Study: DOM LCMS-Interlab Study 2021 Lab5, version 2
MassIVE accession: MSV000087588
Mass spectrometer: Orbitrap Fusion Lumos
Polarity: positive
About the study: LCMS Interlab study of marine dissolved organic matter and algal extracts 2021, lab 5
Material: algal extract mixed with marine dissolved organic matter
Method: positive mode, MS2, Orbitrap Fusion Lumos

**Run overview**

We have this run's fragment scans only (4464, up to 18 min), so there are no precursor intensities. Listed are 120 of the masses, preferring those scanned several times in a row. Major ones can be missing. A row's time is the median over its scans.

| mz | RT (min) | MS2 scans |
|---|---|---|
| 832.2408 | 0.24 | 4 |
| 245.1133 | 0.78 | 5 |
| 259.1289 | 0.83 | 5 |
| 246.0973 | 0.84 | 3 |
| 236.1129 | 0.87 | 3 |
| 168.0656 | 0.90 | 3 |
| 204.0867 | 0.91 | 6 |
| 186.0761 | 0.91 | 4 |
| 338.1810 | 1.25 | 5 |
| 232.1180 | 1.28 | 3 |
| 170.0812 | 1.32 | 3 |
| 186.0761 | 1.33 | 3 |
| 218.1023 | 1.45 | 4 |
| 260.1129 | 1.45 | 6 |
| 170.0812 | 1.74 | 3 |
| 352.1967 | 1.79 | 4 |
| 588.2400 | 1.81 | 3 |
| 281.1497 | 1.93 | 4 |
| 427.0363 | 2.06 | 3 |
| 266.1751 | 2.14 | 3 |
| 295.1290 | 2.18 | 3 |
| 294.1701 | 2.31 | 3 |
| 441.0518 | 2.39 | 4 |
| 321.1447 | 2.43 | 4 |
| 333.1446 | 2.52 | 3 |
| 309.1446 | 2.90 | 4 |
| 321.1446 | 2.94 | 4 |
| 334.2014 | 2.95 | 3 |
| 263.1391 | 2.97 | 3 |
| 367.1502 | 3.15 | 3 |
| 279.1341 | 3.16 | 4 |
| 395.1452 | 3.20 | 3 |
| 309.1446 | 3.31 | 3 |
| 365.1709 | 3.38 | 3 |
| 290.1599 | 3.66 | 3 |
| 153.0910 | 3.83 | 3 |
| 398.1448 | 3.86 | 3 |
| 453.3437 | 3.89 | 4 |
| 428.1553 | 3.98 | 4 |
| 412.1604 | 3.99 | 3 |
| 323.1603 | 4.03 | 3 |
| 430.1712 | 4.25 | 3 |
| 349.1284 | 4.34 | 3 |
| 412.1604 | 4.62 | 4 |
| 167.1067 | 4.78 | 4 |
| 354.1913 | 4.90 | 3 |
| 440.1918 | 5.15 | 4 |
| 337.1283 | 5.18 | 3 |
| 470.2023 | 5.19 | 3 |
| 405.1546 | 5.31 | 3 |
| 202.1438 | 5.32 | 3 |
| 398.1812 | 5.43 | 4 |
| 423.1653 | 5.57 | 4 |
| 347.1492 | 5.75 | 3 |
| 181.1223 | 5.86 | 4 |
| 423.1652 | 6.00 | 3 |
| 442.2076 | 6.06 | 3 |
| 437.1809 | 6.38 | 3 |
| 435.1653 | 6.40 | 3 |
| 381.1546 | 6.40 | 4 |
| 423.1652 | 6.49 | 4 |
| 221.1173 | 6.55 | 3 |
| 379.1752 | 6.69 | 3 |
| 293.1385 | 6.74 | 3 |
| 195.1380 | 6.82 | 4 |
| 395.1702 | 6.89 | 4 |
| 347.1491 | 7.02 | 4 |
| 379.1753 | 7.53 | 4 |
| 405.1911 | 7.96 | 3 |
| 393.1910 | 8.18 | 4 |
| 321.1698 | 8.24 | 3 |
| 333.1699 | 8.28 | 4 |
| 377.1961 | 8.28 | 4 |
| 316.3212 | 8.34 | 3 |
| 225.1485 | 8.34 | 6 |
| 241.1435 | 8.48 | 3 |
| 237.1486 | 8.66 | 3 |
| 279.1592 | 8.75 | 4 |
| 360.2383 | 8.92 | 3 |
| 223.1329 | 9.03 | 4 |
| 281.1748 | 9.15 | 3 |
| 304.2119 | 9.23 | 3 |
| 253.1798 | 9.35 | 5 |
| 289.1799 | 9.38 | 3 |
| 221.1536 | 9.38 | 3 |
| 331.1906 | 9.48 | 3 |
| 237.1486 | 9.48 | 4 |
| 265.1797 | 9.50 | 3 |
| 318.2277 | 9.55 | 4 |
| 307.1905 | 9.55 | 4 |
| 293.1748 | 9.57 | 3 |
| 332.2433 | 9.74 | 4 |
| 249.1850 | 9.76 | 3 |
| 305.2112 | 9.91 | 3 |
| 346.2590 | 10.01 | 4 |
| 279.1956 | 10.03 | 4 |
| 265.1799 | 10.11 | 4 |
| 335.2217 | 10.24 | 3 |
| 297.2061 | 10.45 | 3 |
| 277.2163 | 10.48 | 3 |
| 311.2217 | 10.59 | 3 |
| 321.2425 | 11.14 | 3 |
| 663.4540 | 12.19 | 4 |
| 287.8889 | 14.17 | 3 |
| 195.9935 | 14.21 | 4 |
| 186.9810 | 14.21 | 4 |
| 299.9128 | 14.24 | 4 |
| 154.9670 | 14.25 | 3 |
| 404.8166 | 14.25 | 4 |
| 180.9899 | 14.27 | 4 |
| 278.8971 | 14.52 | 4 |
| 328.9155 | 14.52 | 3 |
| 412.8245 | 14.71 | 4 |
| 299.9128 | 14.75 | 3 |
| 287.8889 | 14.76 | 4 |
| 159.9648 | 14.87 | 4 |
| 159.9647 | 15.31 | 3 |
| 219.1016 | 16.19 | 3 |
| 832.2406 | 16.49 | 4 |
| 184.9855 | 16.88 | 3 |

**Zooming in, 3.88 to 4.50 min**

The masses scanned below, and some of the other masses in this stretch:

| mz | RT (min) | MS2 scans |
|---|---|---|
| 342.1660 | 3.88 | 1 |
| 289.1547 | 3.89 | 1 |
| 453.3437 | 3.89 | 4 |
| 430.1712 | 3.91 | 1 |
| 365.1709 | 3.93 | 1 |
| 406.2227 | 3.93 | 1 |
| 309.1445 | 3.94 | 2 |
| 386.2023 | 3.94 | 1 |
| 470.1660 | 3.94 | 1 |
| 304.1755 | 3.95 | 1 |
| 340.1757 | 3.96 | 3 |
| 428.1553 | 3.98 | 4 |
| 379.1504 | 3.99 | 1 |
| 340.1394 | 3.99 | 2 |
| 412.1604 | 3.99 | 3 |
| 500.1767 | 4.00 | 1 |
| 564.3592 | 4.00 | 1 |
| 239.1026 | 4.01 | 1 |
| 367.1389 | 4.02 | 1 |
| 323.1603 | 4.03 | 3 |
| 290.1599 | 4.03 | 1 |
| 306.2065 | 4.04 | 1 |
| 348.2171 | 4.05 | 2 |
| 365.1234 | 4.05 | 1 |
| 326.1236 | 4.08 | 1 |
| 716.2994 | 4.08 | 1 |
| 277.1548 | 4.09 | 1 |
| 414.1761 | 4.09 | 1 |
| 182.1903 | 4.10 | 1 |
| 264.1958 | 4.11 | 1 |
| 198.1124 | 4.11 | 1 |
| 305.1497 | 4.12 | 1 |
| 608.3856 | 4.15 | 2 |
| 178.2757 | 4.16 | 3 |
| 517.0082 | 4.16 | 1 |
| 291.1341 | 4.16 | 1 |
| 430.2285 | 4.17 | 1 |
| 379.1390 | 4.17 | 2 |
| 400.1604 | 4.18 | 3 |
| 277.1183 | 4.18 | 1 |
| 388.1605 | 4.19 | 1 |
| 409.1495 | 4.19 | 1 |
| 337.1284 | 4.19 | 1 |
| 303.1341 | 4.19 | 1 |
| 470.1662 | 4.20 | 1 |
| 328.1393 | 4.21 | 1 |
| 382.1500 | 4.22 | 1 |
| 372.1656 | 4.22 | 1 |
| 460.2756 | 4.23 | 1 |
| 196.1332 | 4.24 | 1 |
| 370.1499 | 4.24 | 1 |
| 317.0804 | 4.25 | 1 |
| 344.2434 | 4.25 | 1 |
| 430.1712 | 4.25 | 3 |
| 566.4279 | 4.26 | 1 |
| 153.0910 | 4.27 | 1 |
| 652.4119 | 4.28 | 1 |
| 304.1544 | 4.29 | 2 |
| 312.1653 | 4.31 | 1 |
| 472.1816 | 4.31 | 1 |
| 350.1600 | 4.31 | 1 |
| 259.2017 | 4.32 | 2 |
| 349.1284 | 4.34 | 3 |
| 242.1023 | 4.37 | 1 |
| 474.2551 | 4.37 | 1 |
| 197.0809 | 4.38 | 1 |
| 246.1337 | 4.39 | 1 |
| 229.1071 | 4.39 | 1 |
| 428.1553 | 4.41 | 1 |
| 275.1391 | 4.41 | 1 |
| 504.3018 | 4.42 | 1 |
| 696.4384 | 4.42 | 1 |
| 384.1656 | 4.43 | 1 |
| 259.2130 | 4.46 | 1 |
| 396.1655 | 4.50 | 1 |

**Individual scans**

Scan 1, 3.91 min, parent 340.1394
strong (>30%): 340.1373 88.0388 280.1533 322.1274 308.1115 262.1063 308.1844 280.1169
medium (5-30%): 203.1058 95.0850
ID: Composition C16H22NO7+; not identified further. Estimated probability 0.99.
Peak formulas, by exact mass:
340.1373: C16H22NO7+ precursor
322.1274: C16H20NO6+ (H2O lost)
308.1115: C15H18NO6+ (CH4O lost)
280.1169: C14H18NO5+ (C2H4O2 lost)
262.1063: C14H16NO4+ (C2H6O3 lost)
203.1058: C13H15O2+ (C3H7NO5 lost)
95.0850: C7H11+
88.0388: C3H6NO2+

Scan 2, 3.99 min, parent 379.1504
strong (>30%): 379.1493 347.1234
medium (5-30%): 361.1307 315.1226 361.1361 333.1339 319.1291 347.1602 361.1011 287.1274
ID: Best ion formula, uncertain: C18H23N2O7+. This spectrum alone may not be enough to confirm it. Estimated probability 0.57.
Peak formulas, by exact mass:
379.1493: C18H23N2O7+ precursor
347.1234: C17H19N2O6+ (CH4O lost)
319.1291: C16H19N2O5+ (C2H4O2 lost)
287.1274: C17H19O4+ (CH4N2O3 lost)

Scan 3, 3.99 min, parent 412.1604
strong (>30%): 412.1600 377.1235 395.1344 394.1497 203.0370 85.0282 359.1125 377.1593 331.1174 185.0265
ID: Composition C19H26NO9+; not identified further. Estimated probability 0.99.
Peak formulas, by exact mass:
412.1600: C19H26NO9+ precursor
394.1497: C19H24NO8+ (H2O lost)
377.1235: C19H21O8+ (H2O + NH3 lost)
359.1125: C19H19O7+ (2 H2O + NH3 lost)
331.1174: C18H19O6+
85.0282: C4H5O2+

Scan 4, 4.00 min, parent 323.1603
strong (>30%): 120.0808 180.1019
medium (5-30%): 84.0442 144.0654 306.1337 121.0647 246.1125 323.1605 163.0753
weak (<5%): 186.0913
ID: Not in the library, but it fragments like 3-amino-4-((1-methoxy-1-oxo-3-phenylpropan-2-yl)amino)-2-oxobutanoic acid pentanoyl chloride (CCCCC(=O)NC(CNC(Cc1ccccc1)C(=O)OC)C(=O)C(=O)O) offset by -56.0262 = -C3H4O. That gives C16H22N2O5 ([M+H]+). The formula is firmer than the structure.
Peak formulas, by exact mass:
323.1605: C16H23N2O5+ precursor
180.1019: C10H14NO2+ (C6H9NO3 lost)
163.0753: C10H11O2+ (C6H12N2O3 lost)
144.0654: C6H10NO3+ (C10H13NO2 lost)
121.0647: C8H9O+
120.0808: C8H10N+

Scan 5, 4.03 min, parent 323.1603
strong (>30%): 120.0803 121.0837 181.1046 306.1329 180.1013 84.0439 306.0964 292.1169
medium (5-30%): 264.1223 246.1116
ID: Best ion formula, uncertain: C16H23N2O5+. Estimated probability 0.83.
Peak formulas, by exact mass:
306.1329: C16H20NO5+ (NH3 lost)
292.1169: C15H18NO5+ (CH5N lost)
264.1223: C14H18NO4+ (C2H5NO lost)
246.1116: C14H16NO3+ (C2H7NO2 lost)
180.1013: C10H14NO2+ (C6H9NO3 lost)
120.0803: C8H10N+
84.0439: C4H6NO+

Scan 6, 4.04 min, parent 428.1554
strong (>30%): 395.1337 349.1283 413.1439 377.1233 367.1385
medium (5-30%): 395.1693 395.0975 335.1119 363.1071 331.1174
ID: Composition C19H26NO10+; not identified further. A better scan would help confirm this.

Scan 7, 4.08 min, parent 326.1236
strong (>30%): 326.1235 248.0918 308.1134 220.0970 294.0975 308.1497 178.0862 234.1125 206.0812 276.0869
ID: Composition C15H20NO7+; not identified further. Estimated probability 1.00.
Peak formulas, by exact mass:
326.1235: C15H20NO7+ precursor
294.0975: C14H16NO6+ (CH4O lost)
276.0869: C14H14NO5+
248.0918: C13H14NO4+ (C2H6O3 lost)
234.1125: C13H16NO3+ (C2H4O4 lost)
220.0970: C12H14NO3+ (C3H6O4 lost)
206.0812: C11H12NO3+ (C4H8O4 lost)
178.0862: C10H12NO2+ (C5H8O5 lost)

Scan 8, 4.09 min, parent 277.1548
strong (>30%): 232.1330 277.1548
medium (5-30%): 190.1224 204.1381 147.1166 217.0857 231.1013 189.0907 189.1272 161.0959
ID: Composition C15H21N2O3+; not identified further. Estimated probability 0.98.
Peak formulas, by exact mass:
277.1548: C15H21N2O3+ precursor
232.1330: C14H18NO2+ (CH3NO lost)
231.1013: C14H15O3+ (CH6N2 lost)
217.0857: C13H13O3+ (C2H8N2 lost)
204.1381: C13H18NO+ (C2H3NO2 lost)
190.1224: C12H16NO+ (C3H5NO2 lost)
189.1272: C13H17O+ (C2H4N2O2 lost)
189.0907: C12H13O2+ (C3H8N2O lost)
161.0959: C11H13O+ (C4H8N2O2 lost)
147.1166: C11H15+ (C4H6N2O3 lost)

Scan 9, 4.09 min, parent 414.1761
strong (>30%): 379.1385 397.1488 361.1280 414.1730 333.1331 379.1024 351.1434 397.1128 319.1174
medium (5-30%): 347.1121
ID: Composition C19H28NO9+; not identified further. Estimated probability 1.00.
Peak formulas, by exact mass:
414.1730: C19H28NO9+ precursor
397.1488: C19H25O9+ (NH3 lost)
379.1385: C19H23O8+ (H2O + NH3 lost)
361.1280: C19H21O7+ (2 H2O + NH3 lost)
351.1434: C18H23O7+ (CH5NO2 lost)
347.1121: C18H19O7+
333.1331: C18H21O6+
319.1174: C17H19O6+

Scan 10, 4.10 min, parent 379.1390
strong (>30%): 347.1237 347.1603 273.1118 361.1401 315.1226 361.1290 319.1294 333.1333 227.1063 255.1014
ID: Ion C19H23O8+, likely [M+H]+ of C19H22O8; structure open. Estimated probability 0.88.
Peak formulas, by exact mass:
333.1333: C18H21O6+ (CH2O2 lost)
315.1226: C18H19O5+ (CH2O2 + H2O lost)
273.1118: C16H17O4+ (C3H6O4 lost)
255.1014: C16H15O3+ (C3H8O5 lost)
227.1063: C15H15O2+ (C4H8O6 lost)

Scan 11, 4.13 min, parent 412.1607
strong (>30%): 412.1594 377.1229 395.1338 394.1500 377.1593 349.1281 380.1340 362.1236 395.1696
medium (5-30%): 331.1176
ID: Best ion formula, uncertain: C19H26NO9+. Estimated probability 0.76.
Peak formulas, by exact mass:
412.1594: C19H26NO9+ precursor
395.1338: C19H23O9+ (NH3 lost)
394.1500: C19H24NO8+ (H2O lost)
380.1340: C18H22NO8+ (CH4O lost)
377.1229: C19H21O8+ (H2O + NH3 lost)
362.1236: C18H20NO7+
349.1281: C18H21O7+ (CH5NO2 lost)
331.1176: C18H19O6+

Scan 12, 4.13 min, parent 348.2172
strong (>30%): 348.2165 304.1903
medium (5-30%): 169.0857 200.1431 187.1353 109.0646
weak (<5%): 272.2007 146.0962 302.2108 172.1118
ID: Ion C20H30NO4+, likely [M+H]+ of C20H29NO4; structure open. Estimated probability 0.85.
Peak formulas, by exact mass:
348.2165: C20H30NO4+ precursor
304.1903: C18H26NO3+ (C2H4O lost)
302.2108: C19H28NO2+ (CH2O2 lost)
272.2007: C18H26NO+ (C2H4O3 lost)
200.1431: C14H18N+ (C6H12O4 lost)
187.1353: C13H17N+•
172.1118: C12H14N+ (C8H16O4 lost)
169.0857: C9H13O3+ (C11H17NO lost)
146.0962: C10H12N+
109.0646: C7H9O+

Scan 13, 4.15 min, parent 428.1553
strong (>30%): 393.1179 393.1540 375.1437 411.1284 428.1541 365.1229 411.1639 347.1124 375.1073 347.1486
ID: Composition C19H26NO10+; not identified further. Estimated probability 0.99.
Peak formulas, by exact mass:
428.1541: C19H26NO10+ precursor
411.1284: C19H23O10+ (NH3 lost)
393.1179: C19H21O9+ (H2O + NH3 lost)
375.1073: C19H19O8+ (2 H2O + NH3 lost)
365.1229: C18H21O8+ (CH5NO2 lost)
347.1124: C18H19O7+

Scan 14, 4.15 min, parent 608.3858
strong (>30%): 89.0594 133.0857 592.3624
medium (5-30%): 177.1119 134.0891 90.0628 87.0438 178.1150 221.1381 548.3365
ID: [M+NH4]+ of C26H54O14: HO-PEG13-OH, OCCOCCOCCOCCOCCOCCOCCOCCOCCOCCOCCOCCOCCO. Estimated probability 0.93.
Peak formulas, by exact mass:
221.1381: C10H21O5+ (piece *CCOCCOCCOCCOCCO)
177.1119: C8H17O4+ (piece *CCOCCOCCOCCO)
133.0857: C6H13O3+ (piece *CCOCCOCCO)
89.0594: C4H9O2+ (piece *CCOCCO)
87.0438: C4H7O2+
Chance of each structure for C26H54O14 [M+NH4]+:
HO-PEG13-OH, OCCOCCOCCOCCOCCOCCOCCOCCOCCOCCOCCOCCOCCO (0.93)
none of these (0.07)

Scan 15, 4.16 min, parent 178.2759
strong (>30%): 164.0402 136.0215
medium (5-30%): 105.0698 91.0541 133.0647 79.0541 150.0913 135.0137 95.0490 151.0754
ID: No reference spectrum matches. No formula scored well.

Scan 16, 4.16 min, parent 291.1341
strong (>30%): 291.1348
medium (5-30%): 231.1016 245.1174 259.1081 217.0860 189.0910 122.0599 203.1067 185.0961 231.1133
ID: Best ion formula, uncertain: C15H19N2O4+. Estimated probability 0.81.
Peak formulas, by exact mass:
291.1348: C15H19N2O4+ precursor
259.1081: C14H15N2O3+ (CH4O lost)
231.1133: C13H15N2O2+ (C2H4O2 lost)
231.1016: C14H15O3+ (CH4N2O lost)
217.0860: C13H13O3+ (C2H6N2O lost)
203.1067: C13H15O2+ (C2H4N2O2 lost)
189.0910: C12H13O2+ (C3H6N2O2 lost)
185.0961: C13H13O+ (C2H6N2O3 lost)
122.0599: C7H8NO+ (C8H11NO3 lost)

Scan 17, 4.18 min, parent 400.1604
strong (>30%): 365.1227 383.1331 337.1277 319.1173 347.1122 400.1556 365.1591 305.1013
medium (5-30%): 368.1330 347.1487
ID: Composition C18H26NO9+; not identified further. Estimated probability 1.00.
Peak formulas, by exact mass:
400.1556: C18H26NO9+ precursor
383.1331: C18H23O9+ (NH3 lost)
368.1330: C17H22NO8+ (CH4O lost)
365.1227: C18H21O8+ (H2O + NH3 lost)
347.1122: C18H19O7+ (2 H2O + NH3 lost)
337.1277: C17H21O7+ (CH5NO2 lost)
319.1173: C17H19O6+
305.1013: C16H17O6+

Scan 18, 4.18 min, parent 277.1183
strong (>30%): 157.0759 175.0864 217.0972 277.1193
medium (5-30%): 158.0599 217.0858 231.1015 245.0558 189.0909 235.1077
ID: Composition C14H17N2O4+; not identified further. Estimated probability 0.99.
Peak formulas, by exact mass:
277.1193: C14H17N2O4+ precursor
235.1077: C12H15N2O3+ (C2H2O lost)
217.0972: C12H13N2O2+ (C2H4O2 lost)
217.0858: C13H13O3+ (CH4N2O lost)
189.0909: C12H13O2+ (C2H4N2O2 lost)
175.0864: C10H11N2O+ (C4H6O3 lost)
158.0599: C10H8NO+ (C4H9NO3 lost)
157.0759: C10H9N2+ (C4H8O4 lost)

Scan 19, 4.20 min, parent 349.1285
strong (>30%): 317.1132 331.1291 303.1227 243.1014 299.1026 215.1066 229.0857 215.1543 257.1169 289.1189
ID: Ion C18H21O7+, likely [M+H]+ of C18H20O7; structure open. Estimated probability 0.94.
Peak formulas, by exact mass:
303.1227: C17H19O5+ (CH2O2 lost)
257.1169: C16H17O3+ (C2H4O4 lost)
243.1014: C15H15O3+ (C3H6O4 lost)
229.0857: C14H13O3+ (C4H8O4 lost)
215.1066: C14H15O2+ (C4H6O5 lost)

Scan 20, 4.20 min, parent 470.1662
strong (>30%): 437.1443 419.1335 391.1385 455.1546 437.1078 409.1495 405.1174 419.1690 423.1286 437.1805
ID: Best ion formula, uncertain: C21H28NO11+. A better scan would help confirm this. Estimated probability 0.87.
Peak formulas, by exact mass:
423.1286: C20H23O10+ (CH5NO lost)
409.1495: C20H25O9+ (CH3NO2 lost)
405.1174: C20H21O9+
391.1385: C20H23O8+ (CH5NO3 lost)

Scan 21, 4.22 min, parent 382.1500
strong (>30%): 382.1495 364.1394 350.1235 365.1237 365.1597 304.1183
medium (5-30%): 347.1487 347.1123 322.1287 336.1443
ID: Composition C18H24NO8+; not identified further. Estimated probability 0.97.
Peak formulas, by exact mass:
382.1495: C18H24NO8+ precursor
364.1394: C18H22NO7+ (H2O lost)
350.1235: C17H20NO7+ (CH4O lost)
347.1123: C18H19O7+ (H2O + NH3 lost)
336.1443: C17H22NO6+ (CH2O2 lost)
322.1287: C16H20NO6+ (C2H4O2 lost)
304.1183: C16H18NO5+ (C2H6O3 lost)

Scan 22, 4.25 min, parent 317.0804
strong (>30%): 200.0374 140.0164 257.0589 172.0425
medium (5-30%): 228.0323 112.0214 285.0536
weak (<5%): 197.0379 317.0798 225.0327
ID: Ion C12H17N2O6S+, likely [M+H]+ of C12H16N2O6S; structure open. Estimated probability 0.97. Class: Carboxylic acids and derivatives.
Peak formulas, by exact mass:
317.0798: C12H17N2O6S+ precursor
285.0536: C11H13N2O5S+ (CH4O lost)
257.0589: C10H13N2O4S+ (C2H4O2 lost)
228.0323: C9H10NO4S+ (C3H7NO2 lost)
225.0327: C9H9N2O3S+ (C3H8O3 lost)
200.0374: C8H10NO3S+ (C4H7NO3 lost)
197.0379: C8H9N2O2S+ (C4H8O4 lost)
172.0425: C7H10NO2S+ (C5H7NO4 lost)
140.0164: C6H6NOS+ (C6H11NO5 lost)
112.0214: C5H6NS+
Chance of each structure for C12H16N2O6S [M+H]+:
COC(=O)CNC(=O)C1CSC2(C(=O)OC)CCC(=O)N12 (in silico) (0.11)
none of these (0.89)

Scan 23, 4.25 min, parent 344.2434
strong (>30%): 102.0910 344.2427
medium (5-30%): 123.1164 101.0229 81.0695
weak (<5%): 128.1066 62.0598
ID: Ion C18H34NO5+, likely [M+H]+ of C18H33NO5; structure open. Estimated probability 0.98. Class: Fatty Acyls.
Peak formulas, by exact mass:
344.2427: C18H34NO5+ precursor
128.1066: C7H14NO+
123.1164: C9H15+
102.0910: C5H12NO+
101.0229: C4H5O3+
81.0695: C6H9+
62.0598: C2H8NO+
Chance of each structure for C18H33NO5 [M+H]+:
CCCOC(=O)CCC(=O)OC1CC(C)(C)N(CCO)C(C)(C)C1 (in silico) (0.07)
CC(C)OC(=O)CCC(=O)OC1CC(C)(C)N(CCO)C(C)(C)C1 (in silico) (0.04)
none of these (0.89)

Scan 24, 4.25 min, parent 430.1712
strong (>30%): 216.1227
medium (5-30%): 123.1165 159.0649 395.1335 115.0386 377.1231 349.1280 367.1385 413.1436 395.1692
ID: Composition C19H28NO10+; not identified further. Estimated probability 0.99.
Peak formulas, by exact mass:
413.1436: C19H25O10+ (NH3 lost)
395.1335: C19H23O9+ (H2O + NH3 lost)
377.1231: C19H21O8+ (2 H2O + NH3 lost)
367.1385: C18H23O8+ (CH5NO2 lost)
349.1280: C18H21O7+
216.1227: C10H18NO4+
159.0649: C7H11O4+
123.1165: C9H15+
115.0386: C5H7O3+

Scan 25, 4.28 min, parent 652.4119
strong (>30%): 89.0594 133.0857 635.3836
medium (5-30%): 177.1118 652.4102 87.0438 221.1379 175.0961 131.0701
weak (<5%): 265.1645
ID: [M+NH4]+ of C28H58O15. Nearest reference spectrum HO-PEG14-OH, OCCOCCOCCOCCOCCOCCOCCOCCOCCOCCOCCOCCOCCOCCO; the fit is partial, so an isomer is as likely.
Peak formulas, by exact mass:
652.4102: C28H62NO15+ precursor
221.1379: C10H21O5+
177.1118: C8H17O4+
175.0961: C8H15O4+
133.0857: C6H13O3+
131.0701: C6H11O3+
89.0594: C4H9O2+
87.0438: C4H7O2+

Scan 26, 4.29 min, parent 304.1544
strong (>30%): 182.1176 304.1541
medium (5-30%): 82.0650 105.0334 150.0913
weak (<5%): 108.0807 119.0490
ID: Level 2: Cocaine | C17H21NO4 | [M+H]+ | N1(C)C2CCC1C(C(=O)OC)C(OC(=O)c1ccccc1)C2.
Peak formulas, by exact mass:
304.1541: C17H22NO4+ precursor
182.1176: C10H16NO2+ (piece *C1CC2CCC(C1C(=O)OC)N2C)
150.0913: C9H12NO+ (C8H10O3 lost)
119.0490: C8H7O+ (C9H15NO3 lost)
108.0807: C7H10N+ (C10H12O4 lost)
105.0334: C7H5O+ benzoyl
82.0650: C5H8N+

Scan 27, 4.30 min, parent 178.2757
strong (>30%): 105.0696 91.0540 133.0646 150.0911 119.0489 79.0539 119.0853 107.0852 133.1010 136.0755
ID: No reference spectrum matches. No formula scored well.

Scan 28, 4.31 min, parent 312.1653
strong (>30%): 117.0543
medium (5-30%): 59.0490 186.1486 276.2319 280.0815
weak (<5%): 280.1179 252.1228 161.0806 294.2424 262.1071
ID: Ion C12H26NO8+, likely [M+NH4]+ of C12H22O8; structure open. Estimated probability 0.97.
Peak formulas, by exact mass:
186.1486: C10H20NO2+ (C2H6O6 lost)
161.0806: C7H13O4+ (C5H13NO4 lost)
117.0543: C5H9O3+ (C7H17NO5 lost)
59.0490: C3H7O+
Chance of each structure for C12H22O8 [M+NH4]+:
COC(=O)COCCOCCOCCOCC(=O)OC (0.09)
CC(O)C(=O)OCCOCCOCCOC(=O)C(C)O (0.08)
O=C(O)CCOCCOCCOCCOCCC(=O)O (0.06)
COCC(=O)OCCOCCOCCOC(=O)COC (0.04)
none of these (0.73)

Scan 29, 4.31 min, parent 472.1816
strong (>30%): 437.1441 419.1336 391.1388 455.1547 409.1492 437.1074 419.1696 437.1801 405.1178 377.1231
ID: Ion C21H30NO11+, likely [M+NH4]+ of C21H26O11; structure open. Estimated probability 0.99.
Peak formulas, by exact mass:
455.1547: C21H27O11+ (NH3 lost)
437.1441: C21H25O10+ (H2O + NH3 lost)
419.1336: C21H23O9+ (2 H2O + NH3 lost)
409.1492: C20H25O9+ (CH5NO2 lost)
405.1178: C20H21O9+
391.1388: C20H23O8+
377.1231: C19H21O8+

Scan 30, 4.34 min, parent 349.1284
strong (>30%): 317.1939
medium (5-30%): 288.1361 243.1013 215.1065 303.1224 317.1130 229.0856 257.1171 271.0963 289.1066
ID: Ion C18H21O7+, likely [M+H]+ of C18H20O7; structure open.

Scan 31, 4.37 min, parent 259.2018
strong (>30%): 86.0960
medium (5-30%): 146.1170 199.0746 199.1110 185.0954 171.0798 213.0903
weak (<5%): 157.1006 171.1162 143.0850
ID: [M+H]+ of C13H26N2O3; a weak lead is Leu-leu-ome, COC(=O)C(CC(C)C)NC(=O)C(N)CC(C)C or something close to it. Estimated probability 0.58. Class: Carboxylic acids and derivatives.
Peak formulas, by exact mass:
146.1170: C7H16NO2+ (C6H11NO lost)
86.0960: C5H12N+ (C8H15NO3 lost)

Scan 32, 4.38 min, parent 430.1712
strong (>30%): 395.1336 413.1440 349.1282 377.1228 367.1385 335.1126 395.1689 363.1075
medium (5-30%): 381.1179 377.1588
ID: Ion C19H28NO10+, likely [M+NH4]+ of C19H24O10; structure open. Estimated probability 0.98.
Peak formulas, by exact mass:
413.1440: C19H25O10+ (NH3 lost)
395.1336: C19H23O9+ (H2O + NH3 lost)
381.1179: C18H21O9+
377.1228: C19H21O8+ (2 H2O + NH3 lost)
367.1385: C18H23O8+ (CH5NO2 lost)
363.1075: C18H19O8+
349.1282: C18H21O7+
335.1126: C17H19O7+

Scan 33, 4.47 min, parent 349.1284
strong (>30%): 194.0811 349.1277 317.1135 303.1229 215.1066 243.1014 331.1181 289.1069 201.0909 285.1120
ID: Ion C18H21O7+, likely [M+H]+ of C18H20O7; structure open. Estimated probability 0.96.
Peak formulas, by exact mass:
349.1277: C18H21O7+ precursor
331.1181: C18H19O6+ (H2O lost)
303.1229: C17H19O5+ (CH2O2 lost)
289.1069: C16H17O5+ (C2H4O2 lost)
285.1120: C17H17O4+ (CH2O2 + H2O lost)
243.1014: C15H15O3+ (C3H6O4 lost)
215.1066: C14H15O2+ (C4H6O5 lost)
201.0909: C13H13O2+ (C5H8O5 lost)

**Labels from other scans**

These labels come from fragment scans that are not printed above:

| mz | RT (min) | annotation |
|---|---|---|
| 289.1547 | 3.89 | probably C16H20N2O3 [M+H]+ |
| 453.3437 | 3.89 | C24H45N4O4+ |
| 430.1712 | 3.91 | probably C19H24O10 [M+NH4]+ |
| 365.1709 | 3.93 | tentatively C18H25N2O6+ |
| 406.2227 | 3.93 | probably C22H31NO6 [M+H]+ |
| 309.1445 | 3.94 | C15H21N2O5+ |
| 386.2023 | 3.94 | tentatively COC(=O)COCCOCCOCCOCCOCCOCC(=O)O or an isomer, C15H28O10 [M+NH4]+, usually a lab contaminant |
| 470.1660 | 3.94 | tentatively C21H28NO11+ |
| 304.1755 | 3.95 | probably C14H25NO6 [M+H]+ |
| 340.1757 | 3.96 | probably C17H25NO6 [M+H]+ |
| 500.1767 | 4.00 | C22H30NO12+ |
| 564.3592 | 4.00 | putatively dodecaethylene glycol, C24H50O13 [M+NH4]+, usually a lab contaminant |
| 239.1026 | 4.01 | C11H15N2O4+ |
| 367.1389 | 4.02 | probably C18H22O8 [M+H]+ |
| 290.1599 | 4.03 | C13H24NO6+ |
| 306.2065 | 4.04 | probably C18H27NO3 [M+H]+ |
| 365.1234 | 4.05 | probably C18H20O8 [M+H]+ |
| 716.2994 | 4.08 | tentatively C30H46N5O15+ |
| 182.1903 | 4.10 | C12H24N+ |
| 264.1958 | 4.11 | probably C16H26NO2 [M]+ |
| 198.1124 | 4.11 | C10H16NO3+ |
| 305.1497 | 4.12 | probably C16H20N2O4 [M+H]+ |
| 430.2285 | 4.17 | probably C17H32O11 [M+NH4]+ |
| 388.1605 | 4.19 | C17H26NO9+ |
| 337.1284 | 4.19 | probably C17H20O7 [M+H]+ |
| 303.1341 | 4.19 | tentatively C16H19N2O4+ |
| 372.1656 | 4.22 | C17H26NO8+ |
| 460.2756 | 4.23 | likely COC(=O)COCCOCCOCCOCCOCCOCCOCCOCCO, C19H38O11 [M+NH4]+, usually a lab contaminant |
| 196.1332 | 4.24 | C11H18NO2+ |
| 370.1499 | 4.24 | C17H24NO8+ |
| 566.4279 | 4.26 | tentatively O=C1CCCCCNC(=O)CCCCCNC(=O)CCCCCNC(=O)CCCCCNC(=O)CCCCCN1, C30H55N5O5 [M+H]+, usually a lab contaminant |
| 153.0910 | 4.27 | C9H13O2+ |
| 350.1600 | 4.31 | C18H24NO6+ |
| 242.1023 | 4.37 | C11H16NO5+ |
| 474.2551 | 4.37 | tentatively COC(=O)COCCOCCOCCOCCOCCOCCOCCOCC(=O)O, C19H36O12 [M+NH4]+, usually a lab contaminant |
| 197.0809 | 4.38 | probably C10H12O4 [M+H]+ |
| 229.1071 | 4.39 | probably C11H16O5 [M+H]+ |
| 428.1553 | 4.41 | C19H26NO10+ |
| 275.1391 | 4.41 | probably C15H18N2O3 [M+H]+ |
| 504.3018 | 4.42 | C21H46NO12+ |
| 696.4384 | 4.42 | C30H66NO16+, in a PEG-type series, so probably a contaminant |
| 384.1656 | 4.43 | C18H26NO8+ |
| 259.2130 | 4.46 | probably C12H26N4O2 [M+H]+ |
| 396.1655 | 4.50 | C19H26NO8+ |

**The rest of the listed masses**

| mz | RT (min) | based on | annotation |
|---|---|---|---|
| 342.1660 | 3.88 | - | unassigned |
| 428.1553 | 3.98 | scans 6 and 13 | probably C19H26NO10+ |
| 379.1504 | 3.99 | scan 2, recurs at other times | tentatively C18H23N2O7+ (perhaps background, or a peak's tail) |
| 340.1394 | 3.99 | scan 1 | C16H22NO7+ |
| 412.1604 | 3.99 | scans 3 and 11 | C19H26NO9+ |
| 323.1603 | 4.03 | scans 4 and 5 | probably C16H22N2O5 [M+H]+ |
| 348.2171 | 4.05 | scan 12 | probably C20H29NO4 [M+H]+ |
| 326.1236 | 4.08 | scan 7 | C15H20NO7+ |
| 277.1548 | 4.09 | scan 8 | C15H21N2O3+ |
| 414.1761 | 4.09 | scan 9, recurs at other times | C19H28NO9+ (perhaps background, or a peak's tail) |
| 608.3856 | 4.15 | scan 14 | HO-PEG13-OH, C26H54O14 [M+NH4]+, usually a lab contaminant |
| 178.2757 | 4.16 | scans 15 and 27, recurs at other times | unassigned (perhaps background, or a peak's tail) |
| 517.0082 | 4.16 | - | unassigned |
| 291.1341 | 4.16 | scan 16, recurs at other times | tentatively C15H19N2O4+ (perhaps background, or a peak's tail) |
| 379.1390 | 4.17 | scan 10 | probably C19H22O8 [M+H]+ |
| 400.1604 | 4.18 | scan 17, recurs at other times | C18H26NO9+ (perhaps background, or a peak's tail) |
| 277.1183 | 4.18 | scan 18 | C14H17N2O4+ |
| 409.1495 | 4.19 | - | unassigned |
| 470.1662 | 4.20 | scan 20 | tentatively C21H28NO11+ |
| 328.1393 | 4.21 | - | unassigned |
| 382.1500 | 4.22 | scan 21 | C18H24NO8+ |
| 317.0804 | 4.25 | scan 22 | probably C12H16N2O6S [M+H]+ |
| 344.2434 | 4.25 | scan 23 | probably C18H33NO5 [M+H]+ |
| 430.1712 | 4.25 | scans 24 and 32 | probably C19H24O10 [M+NH4]+ |
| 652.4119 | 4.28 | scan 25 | tentatively HO-PEG14-OH or an isomer, C28H58O15 [M+NH4]+, usually a lab contaminant |
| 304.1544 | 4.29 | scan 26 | putatively Cocaine, C17H21NO4 [M+H]+ |
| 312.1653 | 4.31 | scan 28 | probably C12H22O8 [M+NH4]+ |
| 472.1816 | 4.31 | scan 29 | probably C21H26O11 [M+NH4]+ |
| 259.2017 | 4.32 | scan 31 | tentatively Leu-leu-ome or an isomer, C13H26N2O3 [M+H]+ |
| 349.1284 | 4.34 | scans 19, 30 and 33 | probably C18H20O7 [M+H]+ |
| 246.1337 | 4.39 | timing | probably [M+NH4]+ of the molecule that gives 229.1071 (C11H16O5) |

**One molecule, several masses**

- At 4.39 min, 2 masses probably come from one molecule, C11H16O5: 229.1071 [M+H]+ and 246.1337 [M+NH4]+.